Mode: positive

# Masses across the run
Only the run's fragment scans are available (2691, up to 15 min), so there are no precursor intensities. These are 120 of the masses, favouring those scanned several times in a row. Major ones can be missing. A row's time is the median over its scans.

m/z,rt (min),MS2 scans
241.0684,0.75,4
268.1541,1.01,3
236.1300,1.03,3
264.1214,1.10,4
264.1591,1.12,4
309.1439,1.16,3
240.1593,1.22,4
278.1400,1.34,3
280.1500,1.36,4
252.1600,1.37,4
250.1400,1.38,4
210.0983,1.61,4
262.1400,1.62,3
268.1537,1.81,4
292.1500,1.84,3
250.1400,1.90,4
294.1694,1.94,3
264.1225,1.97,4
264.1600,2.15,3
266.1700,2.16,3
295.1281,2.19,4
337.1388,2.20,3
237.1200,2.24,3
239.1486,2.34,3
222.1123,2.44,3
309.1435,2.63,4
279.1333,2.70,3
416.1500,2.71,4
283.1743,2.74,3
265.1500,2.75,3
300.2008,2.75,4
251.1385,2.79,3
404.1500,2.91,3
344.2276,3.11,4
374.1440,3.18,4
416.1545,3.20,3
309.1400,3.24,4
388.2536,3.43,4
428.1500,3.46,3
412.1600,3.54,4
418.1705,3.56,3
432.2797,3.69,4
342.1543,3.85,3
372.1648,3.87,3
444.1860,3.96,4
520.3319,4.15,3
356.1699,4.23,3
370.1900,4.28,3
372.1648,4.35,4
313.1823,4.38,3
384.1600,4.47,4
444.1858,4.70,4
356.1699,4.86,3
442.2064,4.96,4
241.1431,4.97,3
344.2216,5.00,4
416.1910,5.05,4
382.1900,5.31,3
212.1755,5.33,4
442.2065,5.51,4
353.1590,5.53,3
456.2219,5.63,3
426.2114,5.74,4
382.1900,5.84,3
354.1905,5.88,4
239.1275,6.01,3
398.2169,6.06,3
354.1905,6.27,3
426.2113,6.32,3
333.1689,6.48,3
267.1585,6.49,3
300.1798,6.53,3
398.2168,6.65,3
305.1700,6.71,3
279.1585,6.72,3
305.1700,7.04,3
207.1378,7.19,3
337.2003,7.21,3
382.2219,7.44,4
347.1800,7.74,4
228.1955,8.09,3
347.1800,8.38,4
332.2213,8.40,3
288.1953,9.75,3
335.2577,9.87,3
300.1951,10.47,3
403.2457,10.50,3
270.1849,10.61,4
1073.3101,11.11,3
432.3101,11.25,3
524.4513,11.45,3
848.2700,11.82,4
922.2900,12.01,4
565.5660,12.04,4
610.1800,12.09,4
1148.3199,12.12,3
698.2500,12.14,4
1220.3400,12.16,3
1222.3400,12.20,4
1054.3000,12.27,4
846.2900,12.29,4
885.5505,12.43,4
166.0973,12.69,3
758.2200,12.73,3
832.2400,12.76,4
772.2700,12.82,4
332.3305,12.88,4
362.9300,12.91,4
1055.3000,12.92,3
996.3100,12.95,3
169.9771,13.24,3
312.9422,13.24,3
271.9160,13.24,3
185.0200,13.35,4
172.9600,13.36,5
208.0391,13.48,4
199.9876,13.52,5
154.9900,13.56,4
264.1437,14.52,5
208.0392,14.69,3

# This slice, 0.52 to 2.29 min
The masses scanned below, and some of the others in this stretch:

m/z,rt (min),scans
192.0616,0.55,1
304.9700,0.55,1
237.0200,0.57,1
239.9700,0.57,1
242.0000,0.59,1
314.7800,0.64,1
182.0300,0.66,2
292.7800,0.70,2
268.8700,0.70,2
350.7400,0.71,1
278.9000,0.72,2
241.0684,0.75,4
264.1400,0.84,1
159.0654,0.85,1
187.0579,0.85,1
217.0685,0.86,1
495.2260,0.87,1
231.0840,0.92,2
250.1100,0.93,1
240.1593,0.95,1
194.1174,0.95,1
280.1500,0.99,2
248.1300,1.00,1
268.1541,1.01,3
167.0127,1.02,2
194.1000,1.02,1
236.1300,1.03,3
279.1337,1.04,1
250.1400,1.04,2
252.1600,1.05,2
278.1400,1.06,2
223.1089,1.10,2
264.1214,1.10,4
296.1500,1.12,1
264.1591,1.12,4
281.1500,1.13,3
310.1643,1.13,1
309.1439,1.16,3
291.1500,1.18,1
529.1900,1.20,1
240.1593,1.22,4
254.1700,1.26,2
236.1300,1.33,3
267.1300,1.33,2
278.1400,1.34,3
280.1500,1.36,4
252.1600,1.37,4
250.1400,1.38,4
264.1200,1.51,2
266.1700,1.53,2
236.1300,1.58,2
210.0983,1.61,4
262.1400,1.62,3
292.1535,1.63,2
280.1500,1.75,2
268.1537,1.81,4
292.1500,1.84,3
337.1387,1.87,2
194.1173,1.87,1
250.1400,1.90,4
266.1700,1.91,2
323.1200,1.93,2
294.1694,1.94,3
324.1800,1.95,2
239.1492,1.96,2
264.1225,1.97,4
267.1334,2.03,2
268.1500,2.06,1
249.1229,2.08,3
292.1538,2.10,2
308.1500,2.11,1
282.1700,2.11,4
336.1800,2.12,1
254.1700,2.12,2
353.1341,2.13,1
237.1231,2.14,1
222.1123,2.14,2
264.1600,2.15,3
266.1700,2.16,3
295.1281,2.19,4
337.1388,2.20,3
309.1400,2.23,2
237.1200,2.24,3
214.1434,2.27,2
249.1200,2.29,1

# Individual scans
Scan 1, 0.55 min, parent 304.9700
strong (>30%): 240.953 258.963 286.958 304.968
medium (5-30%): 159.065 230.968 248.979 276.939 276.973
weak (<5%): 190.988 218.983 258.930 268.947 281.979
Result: Reads as inorganic or metal-containing ion.

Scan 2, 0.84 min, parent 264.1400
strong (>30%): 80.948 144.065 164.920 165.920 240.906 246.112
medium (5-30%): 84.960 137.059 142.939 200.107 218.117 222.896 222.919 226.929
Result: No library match. Formula: undetermined.

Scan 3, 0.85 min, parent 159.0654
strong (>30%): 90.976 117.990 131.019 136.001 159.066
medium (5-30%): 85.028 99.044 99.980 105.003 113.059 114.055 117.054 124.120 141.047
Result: Ion formula C7H11O4+; adduct and structure open. This scan alone may not settle the call.

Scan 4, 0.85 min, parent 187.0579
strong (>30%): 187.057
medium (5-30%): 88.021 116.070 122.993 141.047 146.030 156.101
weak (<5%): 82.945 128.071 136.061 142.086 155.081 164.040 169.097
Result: Best ion formula, uncertain: C6H12NaO5+. This scan alone may not settle the call.

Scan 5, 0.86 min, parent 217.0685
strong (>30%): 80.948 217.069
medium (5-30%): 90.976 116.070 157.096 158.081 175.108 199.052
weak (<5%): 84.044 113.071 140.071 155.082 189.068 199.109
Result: Reads as inorganic or metal-containing ion. This scan alone may not settle the call.

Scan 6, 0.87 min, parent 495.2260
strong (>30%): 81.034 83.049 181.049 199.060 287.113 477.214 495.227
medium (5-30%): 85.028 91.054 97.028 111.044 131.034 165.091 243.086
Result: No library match. Candidate ion formulas, none certain: C22H39O10S+ 0.81. Assuming C22H39O10S+: fragment formulas: 477.214 C22H37O9S+, 287.113 C13H19O7+, 243.086 C11H15O6+, 199.060 C9H11O5+, 181.049 C9H9O4+, 165.091 C10H13O2+, 131.034 C5H7O4+, 111.044 C6H7O2+, 97.028 C5H5O2+, 91.054 C7H7+, 85.028 C4H5O2+, 83.049 C5H7O+, 81.034 C5H5O+. Mass differences fit H2O to 477.214.

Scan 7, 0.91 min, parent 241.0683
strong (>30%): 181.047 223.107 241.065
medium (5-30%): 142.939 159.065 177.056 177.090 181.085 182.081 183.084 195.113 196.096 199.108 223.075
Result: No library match. Formula: undetermined. Mass differences fit C2H4O2 to 181.047. Low-mass fragments fit 159.065 C7H11O4+.

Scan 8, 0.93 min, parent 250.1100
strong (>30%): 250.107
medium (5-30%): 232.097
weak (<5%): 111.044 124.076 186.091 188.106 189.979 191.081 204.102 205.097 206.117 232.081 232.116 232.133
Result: Best ion formula, uncertain: C13H16NO4+.
Peak formulas, by exact mass: 250.107: C13H16NO4+ (precursor) | 232.097: C13H14NO3+ (loss of H2O) | 206.117: C12H16NO2+ (loss of CO2) | 204.102: C12H14NO2+ (loss of CH2O2) | 188.106: C12H14NO+ (loss of CH2O3) | 186.091: C12H12NO+ (loss of CH2O2 + H2O) | 124.076: C7H10NO+ | 111.044: C6H7O2+

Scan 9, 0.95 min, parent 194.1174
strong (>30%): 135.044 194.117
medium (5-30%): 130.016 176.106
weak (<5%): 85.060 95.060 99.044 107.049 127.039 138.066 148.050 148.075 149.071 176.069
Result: C11H16NO2+; most likely C11H15NO2 as [M+H]+. No structure assigned. This scan alone may not settle the call.
Peak formulas, by exact mass: 194.117: C11H16NO2+ (precursor) | 176.106: C11H14NO+ (loss of H2O) | 148.075: C9H10NO+ (loss of C2H6O) | 135.044: C8H7O2+ (loss of C3H9N) | 107.049: C7H7O+ (loss of C4H9NO) | 99.044: C5H7O2+ (loss of C6H9N)
Possible structures for C11H15NO2 [M+H]+ (probability): 2-phenyl-2-(propylamino)acetic acid, CCCNC(C(=O)O)c1ccccc1, p=0.39 | other, p=0.61

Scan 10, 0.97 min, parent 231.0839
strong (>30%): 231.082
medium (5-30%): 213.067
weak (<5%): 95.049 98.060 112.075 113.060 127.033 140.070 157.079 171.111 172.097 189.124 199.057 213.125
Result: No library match. Formula: undetermined. Mass differences fit CH4O to 199.057. Low-mass fragments fit 140.070 C7H10NO2+, 112.075 C6H10NO+, 98.060 C5H8NO+, 95.049 C6H7O+.

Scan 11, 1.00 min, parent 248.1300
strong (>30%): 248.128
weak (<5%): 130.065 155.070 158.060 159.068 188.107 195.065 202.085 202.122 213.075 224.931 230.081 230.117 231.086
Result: Likely calcium adduct ion: CaC11H23NONa+.

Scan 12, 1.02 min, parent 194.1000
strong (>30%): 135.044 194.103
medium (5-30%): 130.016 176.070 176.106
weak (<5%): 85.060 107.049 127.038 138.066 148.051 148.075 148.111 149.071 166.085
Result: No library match. Formula: undetermined. Low-mass fragments fit 148.111 C10H14N+.

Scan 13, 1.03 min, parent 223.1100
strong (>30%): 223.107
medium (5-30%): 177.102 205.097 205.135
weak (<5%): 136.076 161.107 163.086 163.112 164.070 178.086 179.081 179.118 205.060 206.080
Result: C11H15N2O3+; most likely C11H14N2O3 as [M+H]+. No structure assigned.
Peak formulas, by exact mass: 223.107: C11H15N2O3+ (precursor) | 206.080: C11H12NO3+ (loss of NH3) | 205.097: C11H13N2O2+ (loss of H2O) | 179.118: C10H15N2O+ (loss of CO2) | 179.081: C9H11N2O2+ (loss of C2H4O) | 178.086: C10H12NO2+ (loss of CH3NO) | 177.102: C10H13N2O+ (loss of CH2O2) | 164.070: C9H10NO2+ (loss of C2H5NO) | 163.086: C9H11N2O+ (loss of C2H4O2) | 161.107: C10H13N2+ (loss of CH2O3) | 136.076: C8H10NO+ (loss of C3H5NO2)

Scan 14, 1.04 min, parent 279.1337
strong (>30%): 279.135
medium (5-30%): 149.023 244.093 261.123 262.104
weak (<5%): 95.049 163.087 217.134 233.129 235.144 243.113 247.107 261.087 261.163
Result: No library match. Formula: undetermined. Mass differences fit H2O to 261.123, CH4O to 247.107, 2 H2O to 243.113, CO2 to 235.144. Low-mass fragments fit 95.049 C6H7O+.

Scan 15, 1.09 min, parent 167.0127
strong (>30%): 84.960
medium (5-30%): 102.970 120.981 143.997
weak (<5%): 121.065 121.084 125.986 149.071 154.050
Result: Reads as inorganic or metal-containing ion.

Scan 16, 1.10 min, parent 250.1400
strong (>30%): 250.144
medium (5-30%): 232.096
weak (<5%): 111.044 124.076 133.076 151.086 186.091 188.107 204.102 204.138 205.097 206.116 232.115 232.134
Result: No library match. Formula: undetermined. Low-mass fragments fit 124.076 C7H10NO+, 111.044 C6H7O2+.

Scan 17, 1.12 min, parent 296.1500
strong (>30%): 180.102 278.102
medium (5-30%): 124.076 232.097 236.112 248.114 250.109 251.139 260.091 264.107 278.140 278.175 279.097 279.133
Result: Best ion formula, uncertain: C15H22NO5+.

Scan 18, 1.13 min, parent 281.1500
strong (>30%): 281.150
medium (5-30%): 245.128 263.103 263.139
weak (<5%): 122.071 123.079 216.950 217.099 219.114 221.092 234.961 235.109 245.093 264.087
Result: Best ion formula, uncertain: C14H21N2O4+. Another ion of the same compound would help confirm this.

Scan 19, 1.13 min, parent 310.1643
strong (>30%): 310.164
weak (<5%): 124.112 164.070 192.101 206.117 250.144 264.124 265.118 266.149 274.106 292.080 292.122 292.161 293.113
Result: Best ion formula, uncertain: C16H24NO5+.

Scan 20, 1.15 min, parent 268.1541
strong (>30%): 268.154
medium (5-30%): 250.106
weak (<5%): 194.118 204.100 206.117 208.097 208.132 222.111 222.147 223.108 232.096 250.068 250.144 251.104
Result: Ion formula C14H22NO4+; adduct and structure open.

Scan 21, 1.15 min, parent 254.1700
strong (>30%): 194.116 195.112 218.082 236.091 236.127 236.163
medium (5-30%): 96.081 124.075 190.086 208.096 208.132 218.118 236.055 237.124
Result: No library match. Formula: undetermined. Low-mass fragments fit 96.081 C6H10N+.

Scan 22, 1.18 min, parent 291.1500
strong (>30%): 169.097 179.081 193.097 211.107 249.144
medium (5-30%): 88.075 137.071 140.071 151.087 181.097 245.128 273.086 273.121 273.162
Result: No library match. Formula: undetermined. Low-mass fragments fit 169.097 C8H13N2O2+, 140.071 C7H10NO2+, 88.075 C4H10NO+.

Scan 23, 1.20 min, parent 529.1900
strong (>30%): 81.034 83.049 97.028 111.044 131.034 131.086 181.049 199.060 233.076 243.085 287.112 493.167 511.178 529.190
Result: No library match. Formula: undetermined. Mass differences fit H2O to 511.178, 2 H2O to 493.167. Low-mass fragments fit 131.086 C10H11+, 111.044 C6H7O2+, 97.028 C5H5O2+, 83.049 C5H7O+, 81.034 C5H5O+.

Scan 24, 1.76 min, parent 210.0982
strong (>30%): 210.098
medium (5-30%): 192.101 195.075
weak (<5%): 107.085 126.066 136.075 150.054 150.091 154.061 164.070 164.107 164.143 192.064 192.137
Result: C8H12N5O2+; most likely C8H11N5O2 as [M+H]+. No structure assigned. Class: Imidazopyrimidines.
Peak formulas, by exact mass: 210.098: C8H12N5O2+ (precursor) | 195.075: C7H9N5O2+• | 192.064: C8H8N4O2+• | 154.061: C6H8N3O2+ (loss of C2H4N2) | 126.066: C5H8N3O+ (loss of C3H4N2O)
Possible structures for C8H11N5O2 [M+H]+ (probability): 8-hydroxy-6-imino-1,3,9-trimethylpurin-2-one, Cn1c(=N)c2nc(O)n(C)c2n(C)c1=O, p=0.08 | 2-amino-6-methoxy-7,9-dimethylpurin-8-one, COc1nc(N)nc2c1n(C)c(=O)n2C, p=0.06 | 8-Aminocaffeine, Cn1c(=O)c2c(nc(N)n2C)n(C)c1=O, p=0.04 | Cn1c(=O)c2c(nc(O)n2C)n(C)c1=N (in silico), p=0.03 | other, p=0.79

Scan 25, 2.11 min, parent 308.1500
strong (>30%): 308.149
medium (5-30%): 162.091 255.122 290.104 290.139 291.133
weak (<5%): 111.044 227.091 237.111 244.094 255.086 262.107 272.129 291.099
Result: Likely calcium adduct ion: CaC13H27NO3Na+.

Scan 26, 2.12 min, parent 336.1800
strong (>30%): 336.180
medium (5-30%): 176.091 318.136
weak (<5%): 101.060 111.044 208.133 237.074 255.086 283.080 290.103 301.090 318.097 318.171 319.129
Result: Best ion formula, uncertain: C18H26NO5+.

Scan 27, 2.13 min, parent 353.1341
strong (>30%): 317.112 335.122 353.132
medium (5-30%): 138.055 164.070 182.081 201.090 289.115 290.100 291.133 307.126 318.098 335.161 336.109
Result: Best ion formula, uncertain: C16H21N2O7+.
Peak formulas, by exact mass: 353.132: C16H21N2O7+ (precursor) | 335.122: C16H19N2O6+ (loss of H2O) | 317.112: C16H17N2O5+ (loss of 2 H2O) | 291.133: C15H19N2O4+ (loss of CH2O3) | 289.115: C12H19NO7+• | 201.090: C13H13O2+ | 182.081: C9H12NO3+ | 164.070: C9H10NO2+ | 138.055: C7H8NO2+

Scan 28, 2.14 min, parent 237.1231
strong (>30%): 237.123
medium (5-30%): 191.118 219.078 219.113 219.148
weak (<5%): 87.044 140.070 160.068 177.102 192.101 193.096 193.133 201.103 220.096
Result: Best ion formula, uncertain: C12H17N2O3+.
Peak formulas, by exact mass: 237.123: C12H17N2O3+ (precursor) | 220.096: C12H14NO3+ (loss of NH3) | 219.113: C12H15N2O2+ (loss of H2O) | 201.103: C12H13N2O+ (loss of 2 H2O) | 193.133: C11H17N2O+ (loss of CO2) | 193.096: C10H13N2O2+ (loss of C2H4O) | 192.101: C11H14NO2+ (loss of CH3NO) | 191.118: C11H15N2O+ (loss of CH2O2) | 177.102: C10H13N2O+ (loss of C2H4O2) | 140.070: C7H10NO2+ (loss of C5H7NO) | 87.044: C4H7O2+

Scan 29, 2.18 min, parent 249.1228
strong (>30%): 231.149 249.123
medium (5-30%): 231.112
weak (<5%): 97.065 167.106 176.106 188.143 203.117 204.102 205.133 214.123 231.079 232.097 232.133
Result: Best ion formula, uncertain: C13H17N2O3+.

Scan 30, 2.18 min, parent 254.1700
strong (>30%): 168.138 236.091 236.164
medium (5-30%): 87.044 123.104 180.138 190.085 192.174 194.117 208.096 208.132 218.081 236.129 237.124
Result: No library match. Formula: undetermined.

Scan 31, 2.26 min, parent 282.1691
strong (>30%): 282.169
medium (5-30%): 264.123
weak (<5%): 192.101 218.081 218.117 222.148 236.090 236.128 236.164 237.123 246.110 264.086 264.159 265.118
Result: C15H24NO4+; most likely C15H23NO4 as [M+H]+. No structure assigned.
Peak formulas, by exact mass: 282.169: C15H24NO4+ (precursor) | 264.159: C15H22NO3+ (loss of H2O) | 236.164: C14H22NO2+ (loss of CH2O2) | 236.128: C13H18NO3+ (loss of C2H6O) | 222.148: C13H20NO2+ (loss of C2H4O2) | 218.117: C13H16NO2+ | 192.101: C11H14NO2+ (loss of C4H10O2)

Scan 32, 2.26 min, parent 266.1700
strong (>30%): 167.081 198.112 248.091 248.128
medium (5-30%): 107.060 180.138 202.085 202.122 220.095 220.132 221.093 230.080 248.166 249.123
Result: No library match. Formula: undetermined. Low-mass fragments fit 107.060 C6H7N2+.

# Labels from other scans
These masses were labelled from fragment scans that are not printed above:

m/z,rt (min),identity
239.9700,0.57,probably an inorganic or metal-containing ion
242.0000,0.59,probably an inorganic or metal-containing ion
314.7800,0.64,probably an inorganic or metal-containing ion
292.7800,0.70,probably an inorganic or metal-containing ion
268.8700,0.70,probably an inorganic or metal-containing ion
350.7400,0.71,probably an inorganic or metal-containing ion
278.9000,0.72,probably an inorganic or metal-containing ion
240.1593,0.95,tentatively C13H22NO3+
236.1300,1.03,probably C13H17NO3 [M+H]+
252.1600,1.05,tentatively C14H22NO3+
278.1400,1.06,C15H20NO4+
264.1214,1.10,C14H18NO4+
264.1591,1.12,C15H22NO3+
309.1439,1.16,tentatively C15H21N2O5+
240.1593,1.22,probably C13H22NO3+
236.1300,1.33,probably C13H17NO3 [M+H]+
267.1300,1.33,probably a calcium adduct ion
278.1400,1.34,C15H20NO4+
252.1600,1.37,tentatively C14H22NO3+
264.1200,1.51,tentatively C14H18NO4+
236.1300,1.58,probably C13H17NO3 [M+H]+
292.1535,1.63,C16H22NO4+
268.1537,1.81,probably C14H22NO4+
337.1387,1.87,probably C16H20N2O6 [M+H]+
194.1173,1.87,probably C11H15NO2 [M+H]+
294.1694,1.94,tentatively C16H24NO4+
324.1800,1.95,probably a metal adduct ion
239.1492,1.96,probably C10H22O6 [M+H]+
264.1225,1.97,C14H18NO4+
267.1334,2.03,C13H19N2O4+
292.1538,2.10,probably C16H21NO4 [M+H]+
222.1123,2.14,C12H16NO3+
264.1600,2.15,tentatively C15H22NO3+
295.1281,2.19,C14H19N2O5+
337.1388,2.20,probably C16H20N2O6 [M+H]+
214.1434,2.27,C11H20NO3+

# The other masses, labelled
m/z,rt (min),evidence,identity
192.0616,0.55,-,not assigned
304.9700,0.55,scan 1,probably an inorganic or metal-containing ion
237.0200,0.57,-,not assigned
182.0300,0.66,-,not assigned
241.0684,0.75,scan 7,not assigned
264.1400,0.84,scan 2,not assigned
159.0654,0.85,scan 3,probably C7H11O4+
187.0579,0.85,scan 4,tentatively C6H12NaO5+
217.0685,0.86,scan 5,probably an inorganic or metal-containing ion
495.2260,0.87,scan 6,not assigned
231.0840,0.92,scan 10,not assigned
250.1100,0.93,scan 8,tentatively C13H16NO4+
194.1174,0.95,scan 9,probably C11H15NO2 [M+H]+
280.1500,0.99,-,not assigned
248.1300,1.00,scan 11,probably a calcium adduct ion
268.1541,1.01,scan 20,probably C14H22NO4+
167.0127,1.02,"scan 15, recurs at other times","probably an inorganic or metal-containing ion (perhaps background, or a peak's tail)"
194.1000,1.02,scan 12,not assigned
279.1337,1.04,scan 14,not assigned
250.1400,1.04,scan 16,not assigned
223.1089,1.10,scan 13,probably C11H14N2O3 [M+H]+
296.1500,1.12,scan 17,tentatively C15H22NO5+
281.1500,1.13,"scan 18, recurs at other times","tentatively C14H21N2O4+ (perhaps background, or a peak's tail)"
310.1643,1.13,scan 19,tentatively C16H24NO5+
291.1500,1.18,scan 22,not assigned
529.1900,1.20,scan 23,not assigned
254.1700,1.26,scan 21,not assigned
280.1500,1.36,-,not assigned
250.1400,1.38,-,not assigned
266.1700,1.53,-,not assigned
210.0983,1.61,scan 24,probably C8H11N5O2 [M+H]+
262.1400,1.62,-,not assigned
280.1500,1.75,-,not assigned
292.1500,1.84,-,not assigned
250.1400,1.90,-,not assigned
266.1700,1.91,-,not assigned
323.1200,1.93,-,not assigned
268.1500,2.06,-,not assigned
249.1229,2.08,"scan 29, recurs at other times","tentatively C13H17N2O3+ (perhaps background, or a peak's tail)"
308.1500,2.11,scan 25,probably a calcium adduct ion
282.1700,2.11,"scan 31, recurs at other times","probably C15H23NO4 [M+H]+ (perhaps background, or a peak's tail)"
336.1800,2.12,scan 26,tentatively C18H26NO5+
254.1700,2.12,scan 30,not assigned
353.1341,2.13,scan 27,tentatively C16H21N2O7+
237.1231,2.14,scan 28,tentatively C12H17N2O3+
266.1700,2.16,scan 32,not assigned
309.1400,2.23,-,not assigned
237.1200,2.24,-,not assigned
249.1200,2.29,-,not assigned